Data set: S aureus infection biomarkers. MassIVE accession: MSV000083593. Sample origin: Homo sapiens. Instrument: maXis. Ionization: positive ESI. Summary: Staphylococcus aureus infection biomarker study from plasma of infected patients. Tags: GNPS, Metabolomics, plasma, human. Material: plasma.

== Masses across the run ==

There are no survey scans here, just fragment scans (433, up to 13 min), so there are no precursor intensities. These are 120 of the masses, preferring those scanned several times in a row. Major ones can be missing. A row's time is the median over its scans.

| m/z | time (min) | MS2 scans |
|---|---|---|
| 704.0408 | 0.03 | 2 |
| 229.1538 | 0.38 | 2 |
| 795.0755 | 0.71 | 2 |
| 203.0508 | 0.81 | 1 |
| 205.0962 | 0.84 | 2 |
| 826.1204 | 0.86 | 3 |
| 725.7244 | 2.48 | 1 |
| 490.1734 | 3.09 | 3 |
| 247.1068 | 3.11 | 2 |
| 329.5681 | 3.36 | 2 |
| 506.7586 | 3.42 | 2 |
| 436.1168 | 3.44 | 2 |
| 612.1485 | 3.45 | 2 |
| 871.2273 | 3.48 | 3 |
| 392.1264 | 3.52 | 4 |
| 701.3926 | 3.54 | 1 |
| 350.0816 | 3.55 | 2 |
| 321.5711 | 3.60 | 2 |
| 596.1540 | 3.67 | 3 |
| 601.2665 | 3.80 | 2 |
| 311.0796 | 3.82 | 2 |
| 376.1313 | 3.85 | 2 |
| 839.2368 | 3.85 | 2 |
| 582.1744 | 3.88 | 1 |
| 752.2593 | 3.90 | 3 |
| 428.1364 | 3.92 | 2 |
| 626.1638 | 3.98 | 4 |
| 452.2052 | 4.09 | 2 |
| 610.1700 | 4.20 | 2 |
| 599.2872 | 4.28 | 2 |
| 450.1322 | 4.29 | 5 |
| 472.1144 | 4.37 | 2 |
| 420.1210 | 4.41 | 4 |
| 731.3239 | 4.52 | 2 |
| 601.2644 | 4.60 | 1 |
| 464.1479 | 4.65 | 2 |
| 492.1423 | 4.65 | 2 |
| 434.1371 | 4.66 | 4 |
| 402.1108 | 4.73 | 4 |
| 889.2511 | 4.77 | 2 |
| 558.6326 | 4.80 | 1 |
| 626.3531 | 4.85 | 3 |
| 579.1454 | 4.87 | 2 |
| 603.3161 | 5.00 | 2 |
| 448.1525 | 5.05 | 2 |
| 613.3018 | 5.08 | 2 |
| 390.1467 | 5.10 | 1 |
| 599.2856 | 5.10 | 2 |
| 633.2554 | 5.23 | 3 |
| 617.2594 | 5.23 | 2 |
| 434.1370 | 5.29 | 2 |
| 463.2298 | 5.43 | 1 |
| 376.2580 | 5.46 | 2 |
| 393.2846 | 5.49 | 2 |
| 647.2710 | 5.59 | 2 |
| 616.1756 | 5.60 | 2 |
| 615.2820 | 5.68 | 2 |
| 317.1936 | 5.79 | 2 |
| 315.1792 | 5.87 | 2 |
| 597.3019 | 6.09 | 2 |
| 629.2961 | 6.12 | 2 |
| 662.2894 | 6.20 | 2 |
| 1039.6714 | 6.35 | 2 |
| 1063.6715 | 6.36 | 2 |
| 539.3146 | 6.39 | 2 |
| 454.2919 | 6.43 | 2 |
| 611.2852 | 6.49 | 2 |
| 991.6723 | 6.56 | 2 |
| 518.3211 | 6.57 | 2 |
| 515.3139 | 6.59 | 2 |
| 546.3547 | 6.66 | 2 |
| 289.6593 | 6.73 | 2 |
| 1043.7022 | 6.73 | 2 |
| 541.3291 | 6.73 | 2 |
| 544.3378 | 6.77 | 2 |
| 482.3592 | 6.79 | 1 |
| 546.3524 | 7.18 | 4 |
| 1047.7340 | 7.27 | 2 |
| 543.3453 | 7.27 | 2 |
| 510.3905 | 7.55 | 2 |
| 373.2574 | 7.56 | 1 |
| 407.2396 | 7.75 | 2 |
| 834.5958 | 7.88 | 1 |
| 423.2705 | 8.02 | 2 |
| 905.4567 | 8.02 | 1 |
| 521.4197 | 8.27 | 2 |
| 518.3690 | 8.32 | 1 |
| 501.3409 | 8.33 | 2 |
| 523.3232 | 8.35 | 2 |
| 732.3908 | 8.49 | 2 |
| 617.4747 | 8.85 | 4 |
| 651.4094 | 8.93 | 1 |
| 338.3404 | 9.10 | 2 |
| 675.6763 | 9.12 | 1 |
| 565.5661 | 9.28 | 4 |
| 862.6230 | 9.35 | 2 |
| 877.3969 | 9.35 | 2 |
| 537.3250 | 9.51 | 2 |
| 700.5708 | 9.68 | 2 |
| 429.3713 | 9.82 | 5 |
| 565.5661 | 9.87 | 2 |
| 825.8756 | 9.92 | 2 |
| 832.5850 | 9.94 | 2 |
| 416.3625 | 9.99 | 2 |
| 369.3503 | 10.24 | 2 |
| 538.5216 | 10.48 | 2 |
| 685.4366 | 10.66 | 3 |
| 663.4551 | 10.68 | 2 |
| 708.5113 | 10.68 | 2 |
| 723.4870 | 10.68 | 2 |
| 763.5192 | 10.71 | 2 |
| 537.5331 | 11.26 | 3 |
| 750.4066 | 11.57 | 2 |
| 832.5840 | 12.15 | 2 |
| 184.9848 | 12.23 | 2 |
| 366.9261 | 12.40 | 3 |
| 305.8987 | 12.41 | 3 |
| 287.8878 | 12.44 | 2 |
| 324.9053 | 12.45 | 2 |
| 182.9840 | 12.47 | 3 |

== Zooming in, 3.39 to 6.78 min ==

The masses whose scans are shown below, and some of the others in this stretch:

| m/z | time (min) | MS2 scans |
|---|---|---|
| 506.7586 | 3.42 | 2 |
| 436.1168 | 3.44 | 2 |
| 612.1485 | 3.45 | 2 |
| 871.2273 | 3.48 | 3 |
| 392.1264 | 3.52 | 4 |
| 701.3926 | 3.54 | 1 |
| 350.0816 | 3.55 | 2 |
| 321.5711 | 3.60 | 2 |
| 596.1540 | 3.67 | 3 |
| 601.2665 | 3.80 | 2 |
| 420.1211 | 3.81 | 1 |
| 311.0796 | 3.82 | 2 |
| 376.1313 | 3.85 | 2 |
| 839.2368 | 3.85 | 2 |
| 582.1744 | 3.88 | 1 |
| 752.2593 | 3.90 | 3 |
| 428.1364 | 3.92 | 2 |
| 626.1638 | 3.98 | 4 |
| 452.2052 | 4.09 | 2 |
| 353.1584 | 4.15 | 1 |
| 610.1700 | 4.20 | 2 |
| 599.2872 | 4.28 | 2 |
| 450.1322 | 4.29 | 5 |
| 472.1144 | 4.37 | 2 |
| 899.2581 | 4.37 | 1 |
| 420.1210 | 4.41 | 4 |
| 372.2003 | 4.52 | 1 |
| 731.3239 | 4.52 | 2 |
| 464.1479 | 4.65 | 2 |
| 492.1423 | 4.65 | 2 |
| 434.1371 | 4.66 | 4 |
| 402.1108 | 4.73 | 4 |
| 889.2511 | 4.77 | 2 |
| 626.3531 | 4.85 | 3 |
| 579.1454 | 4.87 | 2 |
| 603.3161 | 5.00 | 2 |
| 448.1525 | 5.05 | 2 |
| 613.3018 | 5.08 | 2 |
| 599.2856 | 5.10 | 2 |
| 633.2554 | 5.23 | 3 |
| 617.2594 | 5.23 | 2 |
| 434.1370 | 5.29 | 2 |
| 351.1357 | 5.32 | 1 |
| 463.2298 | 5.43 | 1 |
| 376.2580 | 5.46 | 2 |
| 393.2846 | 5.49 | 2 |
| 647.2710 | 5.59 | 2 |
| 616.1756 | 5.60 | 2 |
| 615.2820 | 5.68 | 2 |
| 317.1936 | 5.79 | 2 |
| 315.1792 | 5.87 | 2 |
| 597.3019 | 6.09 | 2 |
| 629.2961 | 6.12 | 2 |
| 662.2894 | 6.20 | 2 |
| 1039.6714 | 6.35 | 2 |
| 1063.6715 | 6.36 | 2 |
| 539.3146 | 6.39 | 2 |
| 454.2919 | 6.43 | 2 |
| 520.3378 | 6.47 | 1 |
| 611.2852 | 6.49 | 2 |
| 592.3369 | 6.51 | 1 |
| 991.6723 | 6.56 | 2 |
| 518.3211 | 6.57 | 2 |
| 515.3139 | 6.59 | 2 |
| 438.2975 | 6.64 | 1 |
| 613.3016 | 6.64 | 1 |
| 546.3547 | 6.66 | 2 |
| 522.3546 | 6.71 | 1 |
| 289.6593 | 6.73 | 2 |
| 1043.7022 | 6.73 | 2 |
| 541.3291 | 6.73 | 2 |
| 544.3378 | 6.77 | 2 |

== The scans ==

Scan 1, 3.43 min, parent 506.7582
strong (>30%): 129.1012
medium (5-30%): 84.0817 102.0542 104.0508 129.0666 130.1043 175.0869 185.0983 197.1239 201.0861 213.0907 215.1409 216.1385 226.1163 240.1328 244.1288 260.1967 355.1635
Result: Small ions: 102.0542 C4H8NO2+, 84.0817 C5H10N+. Commonly read as 84.0817 (lysine or pipecolate immonium), though other structures fit.

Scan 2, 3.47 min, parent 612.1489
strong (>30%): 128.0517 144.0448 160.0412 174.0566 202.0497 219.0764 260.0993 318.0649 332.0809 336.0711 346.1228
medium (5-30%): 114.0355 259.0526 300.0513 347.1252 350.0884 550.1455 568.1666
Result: Unknown.

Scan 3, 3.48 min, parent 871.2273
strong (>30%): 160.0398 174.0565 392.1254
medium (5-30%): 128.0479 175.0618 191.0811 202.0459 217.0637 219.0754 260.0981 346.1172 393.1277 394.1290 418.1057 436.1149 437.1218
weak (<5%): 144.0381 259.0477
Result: C38H43N6O14S2+; most likely C19H21N3O7S as [2M+H]+. No structure assigned. This ion alone may not settle the call. Confidence 0.72.
Annotated peaks:
m/z 219.0754 C11H11N2O3+
m/z 191.0811 C10H11N2O2+
m/z 174.0565 C7H12NO2S+
m/z 160.0398 C9H6NO2+
m/z 128.0479 C9H6N+

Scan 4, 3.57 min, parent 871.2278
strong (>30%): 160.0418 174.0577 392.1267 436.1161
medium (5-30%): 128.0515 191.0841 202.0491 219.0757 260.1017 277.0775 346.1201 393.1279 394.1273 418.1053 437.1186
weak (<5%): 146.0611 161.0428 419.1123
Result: Tentative composition C38H43N6O14S2+. This ion alone may not settle the call. Confidence 0.68.
Annotated peaks:
m/z 219.0757 C11H11N2O3+
m/z 174.0577 C7H12NO2S+
m/z 160.0418 C6H10NO2S+
m/z 128.0515 C6H10NS+

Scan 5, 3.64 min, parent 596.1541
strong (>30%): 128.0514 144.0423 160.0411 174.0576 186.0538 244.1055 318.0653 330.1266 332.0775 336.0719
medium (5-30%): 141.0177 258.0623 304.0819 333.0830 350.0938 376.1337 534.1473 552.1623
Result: C25H30N3O12S+; most likely C25H29N3O12S as [M+H]+. No structure assigned. Confidence 0.73. Likely class: Carboxylic acids and derivatives.
Annotated peaks:
m/z 552.1623 C24H30N3O10S+ (loss of CO2)
m/z 258.0623 C7H16NO7S+
m/z 244.1055 C13H14N3O2+
m/z 174.0576 C7H12NO2S+
m/z 160.0411 C6H10NO2S+
m/z 144.0423 C9H6NO+
m/z 141.0177 C6H5O4+
m/z 128.0514 C6H10NS+
Possible structures for C25H29N3O12S [M+H]+ (probability):
Cc1onc(-c2ccccc2)c1C(=O)NC(C(=O)O)C1NC(C(=O)OC2OC(C(=O)O)C(O)C(O)C2O)C(C)(C)S1 (in silico), p=0.17
something else, p=0.83

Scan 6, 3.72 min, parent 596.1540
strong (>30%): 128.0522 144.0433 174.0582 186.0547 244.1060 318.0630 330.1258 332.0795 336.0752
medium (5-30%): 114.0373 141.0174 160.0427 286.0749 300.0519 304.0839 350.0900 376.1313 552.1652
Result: C25H30N3O12S+; most likely C25H29N3O12S as [M+H]+. No structure assigned. Confidence 0.72. Likely class: Carboxylic acids and derivatives.
Annotated peaks:
m/z 552.1652 C24H30N3O10S+ (loss of CO2)
m/z 336.0752 C12H18NO8S+
m/z 244.1060 C13H14N3O2+
m/z 174.0582 C7H12NO2S+
m/z 160.0427 C6H10NO2S+
m/z 144.0433 C9H6NO+
m/z 141.0174 C6H5O4+
m/z 128.0522 C6H10NS+
m/z 114.0373 C5H8NS+
Possible structures for C25H29N3O12S [M+H]+ (probability):
Cc1onc(-c2ccccc2)c1C(=O)NC(C(=O)O)C1NC(C(=O)OC2OC(C(=O)O)C(O)C(O)C2O)C(C)(C)S1 (in silico), p=0.17
something else, p=0.83

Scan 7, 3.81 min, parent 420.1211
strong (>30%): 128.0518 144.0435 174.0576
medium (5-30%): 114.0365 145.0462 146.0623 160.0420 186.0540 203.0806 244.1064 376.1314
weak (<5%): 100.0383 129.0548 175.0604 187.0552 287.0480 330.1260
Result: Likely Cc1onc(-c2ccccc2)c1C(=O)NC(C(=O)O)C1NC(C(=O)O)C(C)(C)S1 (C19H21N3O6S, [M+H]+). Confidence 0.86. Likely class: Carboxylic acids and derivatives.
Annotated peaks:
m/z 376.1314 C18H22N3O4S+ (loss of CO2)
m/z 244.1064 C13H14N3O2+
m/z 203.0806 C11H11N2O2+ (*NC(=O)c1c(-c2ccccc2)noc1C)
m/z 174.0576 C7H12NO2S+
m/z 160.0420 C6H10NO2S+ (*C1NC(C(=O)O)C(C)(C)S1)
m/z 146.0623 C6H12NOS+
m/z 144.0435 C9H6NO+
m/z 128.0518 C6H10NS+
m/z 114.0365 C5H8NS+
m/z 100.0383 C4H6NO2+
Possible structures for C19H21N3O6S [M+H]+ (probability):
Cc1onc(-c2ccccc2)c1C(=O)NC(C(=O)O)C1NC(C(=O)O)C(C)(C)S1, p=0.86
something else, p=0.14

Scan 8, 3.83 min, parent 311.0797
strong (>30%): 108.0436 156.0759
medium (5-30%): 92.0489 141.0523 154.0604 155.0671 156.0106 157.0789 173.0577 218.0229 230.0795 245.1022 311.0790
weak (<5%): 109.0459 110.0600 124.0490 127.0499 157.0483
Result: Likely Sulfadimethoxine, COc1cc(NS(=O)(=O)c2ccc(N)cc2)nc(OC)n1 (C12H14N4O4S, [M+H]+). Confidence 0.79. Likely class: Benzene and substituted derivatives.
Annotated peaks:
m/z 311.0790 C12H15N4O4S+ (precursor)
m/z 245.1022 C12H13N4O2+ (loss of H2O2S)
m/z 218.0229 C6H8N3O4S+ (*S(=O)(=O)Nc1cc(OC)nc(OC)n1)
m/z 156.0759 C6H10N3O2+ (*Nc1cc(OC)nc(OC)n1)
m/z 156.0106 C6H6NO2S+ (*S(=O)(=O)c1ccc(N)cc1)
m/z 154.0604 C6H8N3O2+ (*Nc1cc(OC)nc(OC)n1)
m/z 108.0436 C6H6NO+
m/z 92.0489 C6H6N+ (*c1ccc(N)cc1)
Possible structures for C12H14N4O4S [M+H]+ (probability):
Sulfadimethoxine, COc1cc(NS(=O)(=O)c2ccc(N)cc2)nc(OC)n1, p=0.79
sulphamoprine, COc1cc(OC)nc(NS(=O)(=O)c2ccc(N)cc2)n1, p=0.09
Sulfadoxine, COc1ncnc(NS(=O)(=O)c2ccc(N)cc2)c1OC, p=0.05
something else, p=0.07

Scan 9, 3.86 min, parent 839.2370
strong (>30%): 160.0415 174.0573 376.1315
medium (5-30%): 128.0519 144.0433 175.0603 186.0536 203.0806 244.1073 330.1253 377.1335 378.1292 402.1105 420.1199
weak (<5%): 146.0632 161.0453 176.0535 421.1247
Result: Elutes with scan 7, and together they fit one molecule, C19H21N3O6S, as [M+H]+ there and [2M+H]+ here. Tentatively Cc1onc(-c2ccccc2)c1C(=O)NC(C(=O)O)C1NC(C(=O)O)C(C)(C)S1 (C19H21N3O6S, [2M+H]+). This ion alone may not settle the call. Confidence 0.68.
Annotated peaks:
m/z 203.0806 C11H11N2O2+
m/z 174.0573 C7H12NO2S+
m/z 160.0415 C6H10NO2S+
m/z 144.0433 C9H6NO+
m/z 128.0519 C6H10NS+

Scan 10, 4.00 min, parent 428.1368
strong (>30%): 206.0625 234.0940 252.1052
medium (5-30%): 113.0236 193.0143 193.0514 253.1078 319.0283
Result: Tentative composition C19H26NO8S+. Confidence 0.70.
Annotated peaks:
m/z 252.1052 C13H18NO2S+
m/z 206.0625 C11H12NOS+
m/z 193.0514 C7H13O4S+
m/z 193.0143 C6H9O5S+
m/z 113.0236 C5H5O3+

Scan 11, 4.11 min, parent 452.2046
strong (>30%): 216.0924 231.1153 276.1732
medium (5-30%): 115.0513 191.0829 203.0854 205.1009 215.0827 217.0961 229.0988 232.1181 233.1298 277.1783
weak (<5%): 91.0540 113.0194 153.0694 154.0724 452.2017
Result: Tentatively C[N+](C)(CCC=C1c2ccccc2C=Cc2ccccc21)C1OC(C(=O)[O-])C(O)C(O)C1O (C26H29NO6, [M+H]+). Confidence 0.61.
Annotated peaks:
m/z 452.2017 C26H30NO6+ (precursor)
m/z 276.1732 C20H22N+
m/z 233.1298 C18H17+
m/z 231.1153 C18H15+
m/z 229.0988 C18H13+
m/z 215.0827 C17H11+
m/z 205.1009 C16H13+
m/z 203.0854 C16H11+
m/z 191.0829 C15H11+
m/z 153.0694 C12H9+
Possible structures for C26H29NO6 [M+H]+ (probability):
C[N+](C)(CCC=C1c2ccccc2C=Cc2ccccc21)C1OC(C(=O)[O-])C(O)C(O)C1O, p=0.61
something else, p=0.39

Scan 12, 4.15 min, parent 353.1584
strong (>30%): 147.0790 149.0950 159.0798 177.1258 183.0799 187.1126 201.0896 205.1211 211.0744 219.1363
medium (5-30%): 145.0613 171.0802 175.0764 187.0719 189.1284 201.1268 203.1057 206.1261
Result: C18H25O7+; most likely C18H24O7 as [M+H]+. No structure assigned. Confidence 0.76.
Annotated peaks:
m/z 219.1363 C14H19O2+
m/z 205.1211 C13H17O2+
m/z 203.1057 C13H15O2+
m/z 201.1268 C14H17O+
m/z 201.0896 C13H13O2+
m/z 183.0799 C13H11O+
m/z 177.1258 C12H17O+
m/z 171.0802 C12H11O+
m/z 159.0798 C11H11O+
m/z 149.0950 C10H13O+
m/z 147.0790 C10H11O+

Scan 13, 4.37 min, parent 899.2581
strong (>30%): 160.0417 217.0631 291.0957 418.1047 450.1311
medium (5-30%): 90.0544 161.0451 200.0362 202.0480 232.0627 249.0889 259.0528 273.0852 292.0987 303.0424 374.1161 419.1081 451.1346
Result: C40H47N6O14S2+; most likely C20H23N3O7S as [2M+H]+. No structure assigned. This ion alone may not settle the call. Confidence 0.79.
Annotated peaks:
m/z 200.0362 C8H10NO3S+
m/z 160.0417 C6H10NO2S+
m/z 90.0544 C3H8NO2+

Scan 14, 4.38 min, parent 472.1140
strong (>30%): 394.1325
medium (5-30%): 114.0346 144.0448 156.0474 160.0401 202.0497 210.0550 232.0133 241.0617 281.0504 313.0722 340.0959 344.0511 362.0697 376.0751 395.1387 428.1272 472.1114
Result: Elutes with scan 13, and the two masses fit one molecule, C20H23N3O7S, as [2M+H]+ there and [M+Na]+ here. The ion is then C20H23N3NaO7S+.
Annotated peaks:
m/z 472.1114 C20H23N3NaO7S+ (precursor)
m/z 394.1325 C19H21N3NaO5+ (loss of CH2O2S)
m/z 281.0504 C13H10N2NaO4+
m/z 160.0401 C4H11NNaO2S+
m/z 156.0474 C7H10NOS+

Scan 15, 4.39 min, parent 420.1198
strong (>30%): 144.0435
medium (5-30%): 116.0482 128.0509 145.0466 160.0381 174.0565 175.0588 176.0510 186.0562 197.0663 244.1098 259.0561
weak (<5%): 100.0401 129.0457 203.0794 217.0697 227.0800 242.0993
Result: Likely Cc1onc(-c2ccccc2)c1C(=O)NC(C(=O)O)C1NC(C(=O)O)C(C)(C)S1 (C19H21N3O6S, [M+H]+). Confidence 0.83. Likely class: Carboxylic acids and derivatives.
Annotated peaks:
m/z 259.0561 C18H11S+
m/z 227.0800 C13H11N2O2+
m/z 217.0697 C9H13O6+
m/z 203.0794 C11H11N2O2+ (*NC(=O)c1c(-c2ccccc2)noc1C)
m/z 186.0562 C8H12NO2S+
m/z 176.0510 C10H10NS+
m/z 174.0565 C7H12NO2S+
m/z 160.0381 C9H6NO2+
m/z 144.0435 C9H6NO+
m/z 128.0509 C6H10NS+
m/z 116.0482 C8H6N+
Possible structures for C19H21N3O6S [M+H]+ (probability):
Cc1onc(-c2ccccc2)c1C(=O)NC(C(=O)O)C1NC(C(=O)O)C(C)(C)S1, p=0.83
something else, p=0.17

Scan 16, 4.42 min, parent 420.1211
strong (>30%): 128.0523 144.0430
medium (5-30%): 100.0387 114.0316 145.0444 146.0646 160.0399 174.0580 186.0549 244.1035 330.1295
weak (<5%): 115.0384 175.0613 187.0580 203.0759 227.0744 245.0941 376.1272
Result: Likely Cc1onc(-c2ccccc2)c1C(=O)NC(C(=O)O)C1NC(C(=O)O)C(C)(C)S1 (C19H21N3O6S, [M+H]+). Confidence 0.85. Likely class: Carboxylic acids and derivatives.
Annotated peaks:
m/z 330.1295 C18H20NO5+ (loss of CH2N2OS)
m/z 174.0580 C7H12NO2S+
m/z 160.0399 C9H6NO2+
m/z 144.0430 C9H6NO+
m/z 128.0523 C6H10NS+
m/z 115.0384 C5H7O3+
m/z 100.0387 C4H6NO2+
Possible structures for C19H21N3O6S [M+H]+ (probability):
Cc1onc(-c2ccccc2)c1C(=O)NC(C(=O)O)C1NC(C(=O)O)C(C)(C)S1, p=0.85
something else, p=0.15

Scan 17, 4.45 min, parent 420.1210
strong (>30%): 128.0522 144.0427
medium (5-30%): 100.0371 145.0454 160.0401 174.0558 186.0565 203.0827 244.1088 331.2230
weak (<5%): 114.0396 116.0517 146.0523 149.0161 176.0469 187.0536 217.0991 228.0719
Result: Likely Cc1onc(-c2ccccc2)c1C(=O)NC(C(=O)O)C1NC(C(=O)O)C(C)(C)S1 (C19H21N3O6S, [M+H]+). Confidence 0.85. Likely class: Carboxylic acids and derivatives.
Annotated peaks:
m/z 186.0565 C8H12NO2S+
m/z 149.0161 C7H5N2S+
m/z 144.0427 C9H6NO+
m/z 128.0522 C6H10NS+
Possible structures for C19H21N3O6S [M+H]+ (probability):
Cc1onc(-c2ccccc2)c1C(=O)NC(C(=O)O)C1NC(C(=O)O)C(C)(C)S1, p=0.85
something else, p=0.15

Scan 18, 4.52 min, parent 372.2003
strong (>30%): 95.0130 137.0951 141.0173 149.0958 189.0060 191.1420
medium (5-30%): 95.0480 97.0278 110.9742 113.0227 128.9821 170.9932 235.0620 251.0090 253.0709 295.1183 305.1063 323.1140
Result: [M+NH4]+ of C18H26O7; a weak lead is Propofol .beta.-Glucuronide, CC(C)c1cccc(C(C)C)c1OC1OC(C(=O)O)C(O)C(O)C1O or something close to it. Confidence 0.51.
Annotated peaks:
m/z 295.1183 C15H19O6+
m/z 191.1420 C13H19O+
m/z 149.0958 C10H13O+
m/z 141.0173 C6H5O4+
m/z 137.0951 C9H13O+
m/z 128.9821 C4HO5+
m/z 113.0227 C5H5O3+
m/z 97.0278 C5H5O2+
m/z 95.0480 C6H7O+
m/z 95.0130 C5H3O2+
Possible structures for C18H26O7 [M+NH4]+ (probability):
Propofol .beta.-Glucuronide, CC(C)c1cccc(C(C)C)c1OC1OC(C(=O)O)C(O)C(O)C1O, p=0.43
something else, p=0.57

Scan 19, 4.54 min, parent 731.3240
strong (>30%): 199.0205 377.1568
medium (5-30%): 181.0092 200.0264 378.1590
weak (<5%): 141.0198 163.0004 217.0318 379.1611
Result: Comes out with scan 18, and the two masses fit one molecule, C18H26O7, as [M+NH4]+ there and [2M+Na]+ here. The ion is then C36H52NaO14+.
Annotated peaks:
m/z 199.0205 C6H8NaO6+
m/z 181.0092 C6H6NaO5+

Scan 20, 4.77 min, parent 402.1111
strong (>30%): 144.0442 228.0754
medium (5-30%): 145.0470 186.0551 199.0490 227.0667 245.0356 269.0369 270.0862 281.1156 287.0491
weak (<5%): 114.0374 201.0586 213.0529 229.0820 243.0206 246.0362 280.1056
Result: Likely oxacillin, Cc1onc(-c2ccccc2)c1C(=O)NC1C(=O)N2C1SC(C)(C)C2C(=O)O or a close isomer (C19H19N3O5S, [M+H]+). Confidence 0.85. Likely class: Carboxylic acids and derivatives.
Annotated peaks:
m/z 287.0491 C14H11N2O3S+
m/z 281.1156 C18H17O3+
m/z 280.1056 C16H14N3O2+
m/z 270.0862 C14H12N3O3+
m/z 269.0369 C14H9N2O2S+
m/z 245.0356 C12H9N2O2S+
m/z 243.0206 C12H7N2O2S+
m/z 229.0820 C9H13N2O5+
m/z 228.0754 C12H10N3O2+
m/z 199.0490 C11H7N2O2+
m/z 144.0442 C9H6NO+
m/z 114.0374 C5H8NS+
Possible structures for C19H19N3O5S [M+H]+ (probability):
oxacillin, Cc1onc(-c2ccccc2)c1C(=O)NC1C(=O)N2C1SC(C)(C)C2C(=O)O, p=0.38
Cc1onc(-c2ccccc2)c1C1=NC(C(=O)O)C2SC(C)(C)C(C(=O)O)N12, p=0.28
something else, p=0.34

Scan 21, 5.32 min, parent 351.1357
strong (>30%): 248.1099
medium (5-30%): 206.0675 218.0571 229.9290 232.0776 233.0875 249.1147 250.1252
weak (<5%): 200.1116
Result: Ranked ion formulas (unconfirmed): C17H23N2O4S+, score 0.54. The first would be C17H22N2O4S as [M+H]+. If C17H23N2O4S+: assigned product ions: 250.1252 C14H20NOS+, 248.1099 C14H18NOS+, 232.0776 C13H14NOS+.

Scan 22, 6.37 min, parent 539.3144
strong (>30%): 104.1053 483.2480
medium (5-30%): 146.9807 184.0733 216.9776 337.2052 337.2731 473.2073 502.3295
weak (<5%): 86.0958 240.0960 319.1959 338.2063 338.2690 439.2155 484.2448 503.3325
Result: Tentative composition C27H48NaO9+. This ion alone may not settle the call. Much of the strong signal is not assigned to this ion.

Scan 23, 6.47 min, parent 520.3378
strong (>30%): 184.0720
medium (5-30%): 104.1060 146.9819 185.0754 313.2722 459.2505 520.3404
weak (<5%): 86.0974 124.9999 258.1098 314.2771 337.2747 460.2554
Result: A weak lead: LPC 18:2, C26H50NO7P, [M+H]+. Confidence 0.54.
Annotated peaks:
m/z 520.3404 C26H51NO7P+ (precursor)
m/z 313.2722 C19H37O3+
m/z 184.0720 C5H15NO4P+
m/z 124.9999 C2H6O4P+
m/z 104.1060 C5H14NO+

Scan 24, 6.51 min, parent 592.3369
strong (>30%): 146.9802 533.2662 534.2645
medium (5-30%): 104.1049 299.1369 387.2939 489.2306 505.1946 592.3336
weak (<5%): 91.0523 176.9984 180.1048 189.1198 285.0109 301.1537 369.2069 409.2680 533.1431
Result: A weak lead: LPC 22:5, C30H52NO7P, [M+Na]+. Confidence 0.54.
Annotated peaks:
m/z 592.3336 C30H52NNaO7P+ (precursor)
m/z 533.2662 C27H43NaO7P+ (loss of C3H9N)
m/z 146.9802 C2H5NaO4P+

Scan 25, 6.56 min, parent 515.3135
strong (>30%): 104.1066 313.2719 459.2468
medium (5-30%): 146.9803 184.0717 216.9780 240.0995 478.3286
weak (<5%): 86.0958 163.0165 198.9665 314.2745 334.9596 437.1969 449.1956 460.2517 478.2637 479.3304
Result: Losses from the precursor: C4H8 to 459.2468. Small ions: 104.1066 C5H14NO+. Commonly read as 104.1066 (choline), though other structures fit.

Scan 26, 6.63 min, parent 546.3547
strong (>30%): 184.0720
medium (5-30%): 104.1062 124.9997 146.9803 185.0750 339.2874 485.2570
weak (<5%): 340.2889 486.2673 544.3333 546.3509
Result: Probably LPC 20:3, C28H52NO7P, as [M+H]+. Confidence 0.71.
Annotated peaks:
m/z 546.3509 C28H53NO7P+ (precursor)
m/z 339.2874 C21H39O3+
m/z 184.0720 C5H15NO4P+
m/z 124.9997 C2H6O4P+
m/z 104.1062 C5H14NO+

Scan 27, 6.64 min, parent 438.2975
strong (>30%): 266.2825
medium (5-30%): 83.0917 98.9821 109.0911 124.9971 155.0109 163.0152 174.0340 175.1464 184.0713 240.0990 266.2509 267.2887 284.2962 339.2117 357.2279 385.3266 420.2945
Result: C21H45NO6P+; most likely C21H44NO6P as [M+H]+. No structure assigned. Confidence 0.90. Likely class: Glycerophospholipids.
Annotated peaks:
m/z 266.2825 C18H36N+
m/z 184.0713 C5H15NO4P+
m/z 175.1464 C13H19+
m/z 163.0152 C5H8O4P+

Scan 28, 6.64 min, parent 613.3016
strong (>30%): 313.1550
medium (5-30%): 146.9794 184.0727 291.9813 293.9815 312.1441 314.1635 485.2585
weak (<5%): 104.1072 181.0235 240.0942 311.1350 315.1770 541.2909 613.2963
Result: C35H41N4O6+; most likely C35H40N4O6 as [M+H]+. No structure assigned. Confidence 0.90. Likely class: Tetrapyrroles and derivatives. This scan alone may not settle the call.
Annotated peaks:
m/z 613.2963 C35H41N4O6+ (precursor)
m/z 314.1635 C21H20N3+
m/z 312.1441 C15H22NO6+
m/z 104.1072 C5H14NO+
Possible structures for C35H40N4O6 [M+H]+ (probability):
C=CC1=C(C)C(=Cc2[nH]c(Cc3[nH]c(C=C4NC(=O)C(C)=C4C=C)c(C)c3CCC(=O)OC)c(CCC(=O)OC)c2C)NC1=O, p=0.28
C=CC1=C(C)C(=O)NC1=Cc1[nH]c(Cc2[nH]c(C=C3NC(=O)C(C)=C3C=C)c(C)c2CCC(=O)OC)c(CCC(=O)OC)c1C, p=0.13
C=CC1=C(C)C(=Cc2[nH]c(Cc3[nH]c(C=C4NC(=O)C(C=C)=C4C)c(C)c3CCC(=O)OC)c(CCC(=O)OC)c2C)NC1=O, p=0.06
C=CC1=C(C)C(=O)NC1=Cc1[nH]c(Cc2[nH]c(C=C3NC(=O)C(C)=C3C=C)c(C)c2CC(C)C(=O)O)c(CC(C)C(=O)O)c1C, p=0.05
C=CC1=C(C)C(=Cc2[nH]c(Cc3[nH]c(C=C4NC(=O)C(C=C)=C4C)c(C)c3C(C)CC(=O)O)c(C(C)CC(=O)O)c2C)NC1=O, p=0.04
something else, p=0.44

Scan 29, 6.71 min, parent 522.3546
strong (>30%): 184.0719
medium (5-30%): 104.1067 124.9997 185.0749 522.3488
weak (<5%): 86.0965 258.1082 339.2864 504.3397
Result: [M+H]+ of LPC 18:1, C26H52NO7P (rule-based lipid annotation).
Annotated peaks:
m/z 522.3488 C26H53NO7P+ (precursor)
m/z 184.0719 C5H15NO4P+
m/z 124.9997 C2H6O4P+
m/z 104.1067 C5H14NO+

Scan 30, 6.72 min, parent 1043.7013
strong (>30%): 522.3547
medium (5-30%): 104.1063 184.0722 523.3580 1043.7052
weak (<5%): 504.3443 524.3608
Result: Appears at about the same time as scan 29, and together they fit one molecule, C26H52NO7P, as [M+H]+ there and [2M+H]+ here. The ion is then C52H105N2O14P2+.

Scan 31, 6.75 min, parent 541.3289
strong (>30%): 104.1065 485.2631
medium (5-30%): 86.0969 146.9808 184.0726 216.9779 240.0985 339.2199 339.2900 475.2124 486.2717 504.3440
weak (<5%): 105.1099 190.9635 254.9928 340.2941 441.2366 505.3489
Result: Losses from the precursor: C4H8 to 485.2631. Small ions: 104.1065 C5H14NO+, 86.0969 C5H12N+. Commonly read as 104.1065 (choline), though other structures fit.

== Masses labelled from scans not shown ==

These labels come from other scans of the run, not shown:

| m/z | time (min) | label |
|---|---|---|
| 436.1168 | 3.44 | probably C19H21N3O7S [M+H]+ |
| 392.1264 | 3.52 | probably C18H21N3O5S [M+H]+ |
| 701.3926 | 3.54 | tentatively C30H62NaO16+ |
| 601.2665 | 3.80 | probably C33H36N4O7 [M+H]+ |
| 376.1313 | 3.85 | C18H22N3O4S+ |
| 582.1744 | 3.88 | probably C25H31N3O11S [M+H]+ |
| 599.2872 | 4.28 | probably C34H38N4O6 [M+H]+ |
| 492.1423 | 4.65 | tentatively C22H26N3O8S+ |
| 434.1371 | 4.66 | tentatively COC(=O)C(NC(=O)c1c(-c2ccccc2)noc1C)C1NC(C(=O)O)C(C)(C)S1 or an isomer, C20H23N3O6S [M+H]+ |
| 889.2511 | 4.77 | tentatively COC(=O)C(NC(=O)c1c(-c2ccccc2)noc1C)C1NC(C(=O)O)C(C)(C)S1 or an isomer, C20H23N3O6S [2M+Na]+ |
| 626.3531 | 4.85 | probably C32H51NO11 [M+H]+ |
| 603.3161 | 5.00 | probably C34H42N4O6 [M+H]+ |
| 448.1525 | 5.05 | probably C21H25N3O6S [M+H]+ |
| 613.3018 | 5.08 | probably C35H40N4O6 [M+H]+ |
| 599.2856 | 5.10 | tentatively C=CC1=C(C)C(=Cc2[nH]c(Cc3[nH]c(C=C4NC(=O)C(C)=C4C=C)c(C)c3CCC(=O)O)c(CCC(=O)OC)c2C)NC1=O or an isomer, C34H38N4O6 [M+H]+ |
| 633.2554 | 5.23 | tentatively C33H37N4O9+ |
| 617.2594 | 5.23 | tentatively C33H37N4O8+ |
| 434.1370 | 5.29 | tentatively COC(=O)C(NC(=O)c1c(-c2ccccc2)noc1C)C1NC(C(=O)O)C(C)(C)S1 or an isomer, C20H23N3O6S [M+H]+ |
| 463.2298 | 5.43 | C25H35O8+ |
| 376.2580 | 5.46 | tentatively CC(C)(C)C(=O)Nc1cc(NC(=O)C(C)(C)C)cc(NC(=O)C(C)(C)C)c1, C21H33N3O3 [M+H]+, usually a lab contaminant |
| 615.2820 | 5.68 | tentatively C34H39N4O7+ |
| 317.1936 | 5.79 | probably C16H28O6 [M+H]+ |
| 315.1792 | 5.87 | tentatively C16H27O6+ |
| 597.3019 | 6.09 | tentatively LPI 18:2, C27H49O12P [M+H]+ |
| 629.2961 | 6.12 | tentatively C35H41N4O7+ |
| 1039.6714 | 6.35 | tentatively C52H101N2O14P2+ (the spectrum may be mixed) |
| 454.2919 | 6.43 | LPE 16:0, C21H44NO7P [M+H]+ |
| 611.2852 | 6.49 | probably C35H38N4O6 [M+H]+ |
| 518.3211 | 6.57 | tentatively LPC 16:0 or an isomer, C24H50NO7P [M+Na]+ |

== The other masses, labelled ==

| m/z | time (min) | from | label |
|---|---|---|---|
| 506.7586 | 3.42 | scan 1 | unknown |
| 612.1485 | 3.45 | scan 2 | unknown |
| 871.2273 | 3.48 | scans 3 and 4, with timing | probably [2M+H]+ of the molecule that gives 436.1168 (C19H21N3O7S) |
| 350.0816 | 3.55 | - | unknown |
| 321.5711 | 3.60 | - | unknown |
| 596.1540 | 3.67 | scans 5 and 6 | probably C25H29N3O12S [M+H]+ |
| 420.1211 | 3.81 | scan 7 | likely Cc1onc(-c2ccccc2)c1C(=O)NC(C(=O)O)C1NC(C(=O)O)C(C)(C)S1, C19H21N3O6S [M+H]+ |
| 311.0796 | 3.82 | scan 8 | likely Sulfadimethoxine, C12H14N4O4S [M+H]+, often an added standard |
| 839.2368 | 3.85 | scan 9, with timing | probably [2M+H]+ of the molecule that gives 420.1211 (C19H21N3O6S) |
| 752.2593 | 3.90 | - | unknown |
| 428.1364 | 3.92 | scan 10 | tentatively C19H26NO8S+ |
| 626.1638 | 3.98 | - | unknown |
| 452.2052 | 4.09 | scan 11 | tentatively C[N+](C)(CCC=C1c2ccccc2C=Cc2ccccc21)C1OC(C(=O)[O-])C(O)C(O)C1O, C26H29NO6 [M+H]+ |
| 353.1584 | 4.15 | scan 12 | probably C18H24O7 [M+H]+ |
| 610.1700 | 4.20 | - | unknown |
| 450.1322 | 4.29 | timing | probably [M+H]+ of the molecule that gives 472.1144 (C20H23N3O7S) |
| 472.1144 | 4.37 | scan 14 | probably C20H23N3O7S [M+Na]+ |
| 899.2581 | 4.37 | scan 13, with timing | probably [2M+H]+ of the molecule that gives 472.1144 (C20H23N3O7S) |
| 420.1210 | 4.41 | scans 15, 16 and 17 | likely Cc1onc(-c2ccccc2)c1C(=O)NC(C(=O)O)C1NC(C(=O)O)C(C)(C)S1, C19H21N3O6S [M+H]+ |
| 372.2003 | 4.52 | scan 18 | tentatively Propofol .beta.-Glucuronide or an isomer, C18H26O7 [M+NH4]+ |
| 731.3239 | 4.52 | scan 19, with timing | probably [2M+Na]+ of the molecule that gives 372.2003 (tentatively Propofol .beta.-Glucuronide or an isomer) |
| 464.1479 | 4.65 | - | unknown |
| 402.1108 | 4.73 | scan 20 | likely oxacillin or an isomer, C19H19N3O5S [M+H]+ |
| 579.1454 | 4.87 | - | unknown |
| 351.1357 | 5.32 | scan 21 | unknown |
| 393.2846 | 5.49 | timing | probably [M+NH4]+ of the molecule that gives 376.2580 (C21H33N3O3), usually a lab contaminant |
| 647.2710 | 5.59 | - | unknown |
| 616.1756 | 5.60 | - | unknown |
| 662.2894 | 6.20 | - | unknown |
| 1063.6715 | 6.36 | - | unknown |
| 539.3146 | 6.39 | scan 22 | tentatively C27H48NaO9+ (the spectrum may be mixed) |
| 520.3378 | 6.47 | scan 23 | tentatively LPC 18:2, C26H50NO7P [M+H]+ |
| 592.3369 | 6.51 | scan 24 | tentatively LPC 22:5, C30H52NO7P [M+Na]+ |
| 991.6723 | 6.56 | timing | probably [2M+H]+ of the molecule that gives 518.3211 (tentatively LPC 16:0 or an isomer) |
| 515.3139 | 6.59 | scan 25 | unknown |
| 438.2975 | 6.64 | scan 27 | probably C21H44NO6P [M+H]+ |
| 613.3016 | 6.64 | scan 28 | probably C35H40N4O6 [M+H]+ |
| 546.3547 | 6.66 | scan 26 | likely LPC 20:3, C28H52NO7P [M+H]+ |
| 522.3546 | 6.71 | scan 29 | LPC 18:1, C26H52NO7P [M+H]+ |
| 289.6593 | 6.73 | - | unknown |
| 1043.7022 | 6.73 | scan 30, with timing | probably [2M+H]+ of the molecule that gives 522.3546 (LPC 18:1) |
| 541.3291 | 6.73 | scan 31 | unknown |
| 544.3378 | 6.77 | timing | probably [M+Na]+ of the molecule that gives 522.3546 (LPC 18:1) |

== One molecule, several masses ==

- At 3.44 min, 2 masses probably come from one molecule, C19H21N3O7S: 436.1168 [M+H]+ and 871.2273 [2M+H]+.
- At 3.81 min, 2 masses probably come from one molecule, likely Cc1onc(-c2ccccc2)c1C(=O)NC(C(=O)O)C1NC(C(=O)O)C(C)(C)S1 (C19H21N3O6S): 420.1211 [M+H]+ and 839.2368 [2M+H]+.
- At 4.37 min, 3 masses probably come from one molecule, C20H23N3O7S: 472.1144 [M+Na]+, 450.1322 [M+H]+ and 899.2581 [2M+H]+.
- At 4.52 min, 2 masses probably come from one molecule, tentatively Propofol .beta.-Glucuronide or an isomer (C18H26O7): 372.2003 [M+NH4]+ and 731.3239 [2M+Na]+.
- At 5.46 min, 2 masses probably come from one molecule, tentatively CC(C)(C)C(=O)Nc1cc(NC(=O)C(C)(C)C)cc(NC(=O)C(C)(C)C)c1 (C21H33N3O3), usually a lab contaminant: 376.2580 [M+H]+ and 393.2846 [M+NH4]+.
- At 6.57 min, 2 masses probably come from one molecule, tentatively LPC 16:0 or an isomer (C24H50NO7P): 518.3211 [M+Na]+ and 991.6723 [2M+H]+.
- At 6.71 min, 3 masses probably come from one molecule, LPC 18:1 (C26H52NO7P): 522.3546 [M+H]+, 544.3378 [M+Na]+ and 1043.7022 [2M+H]+.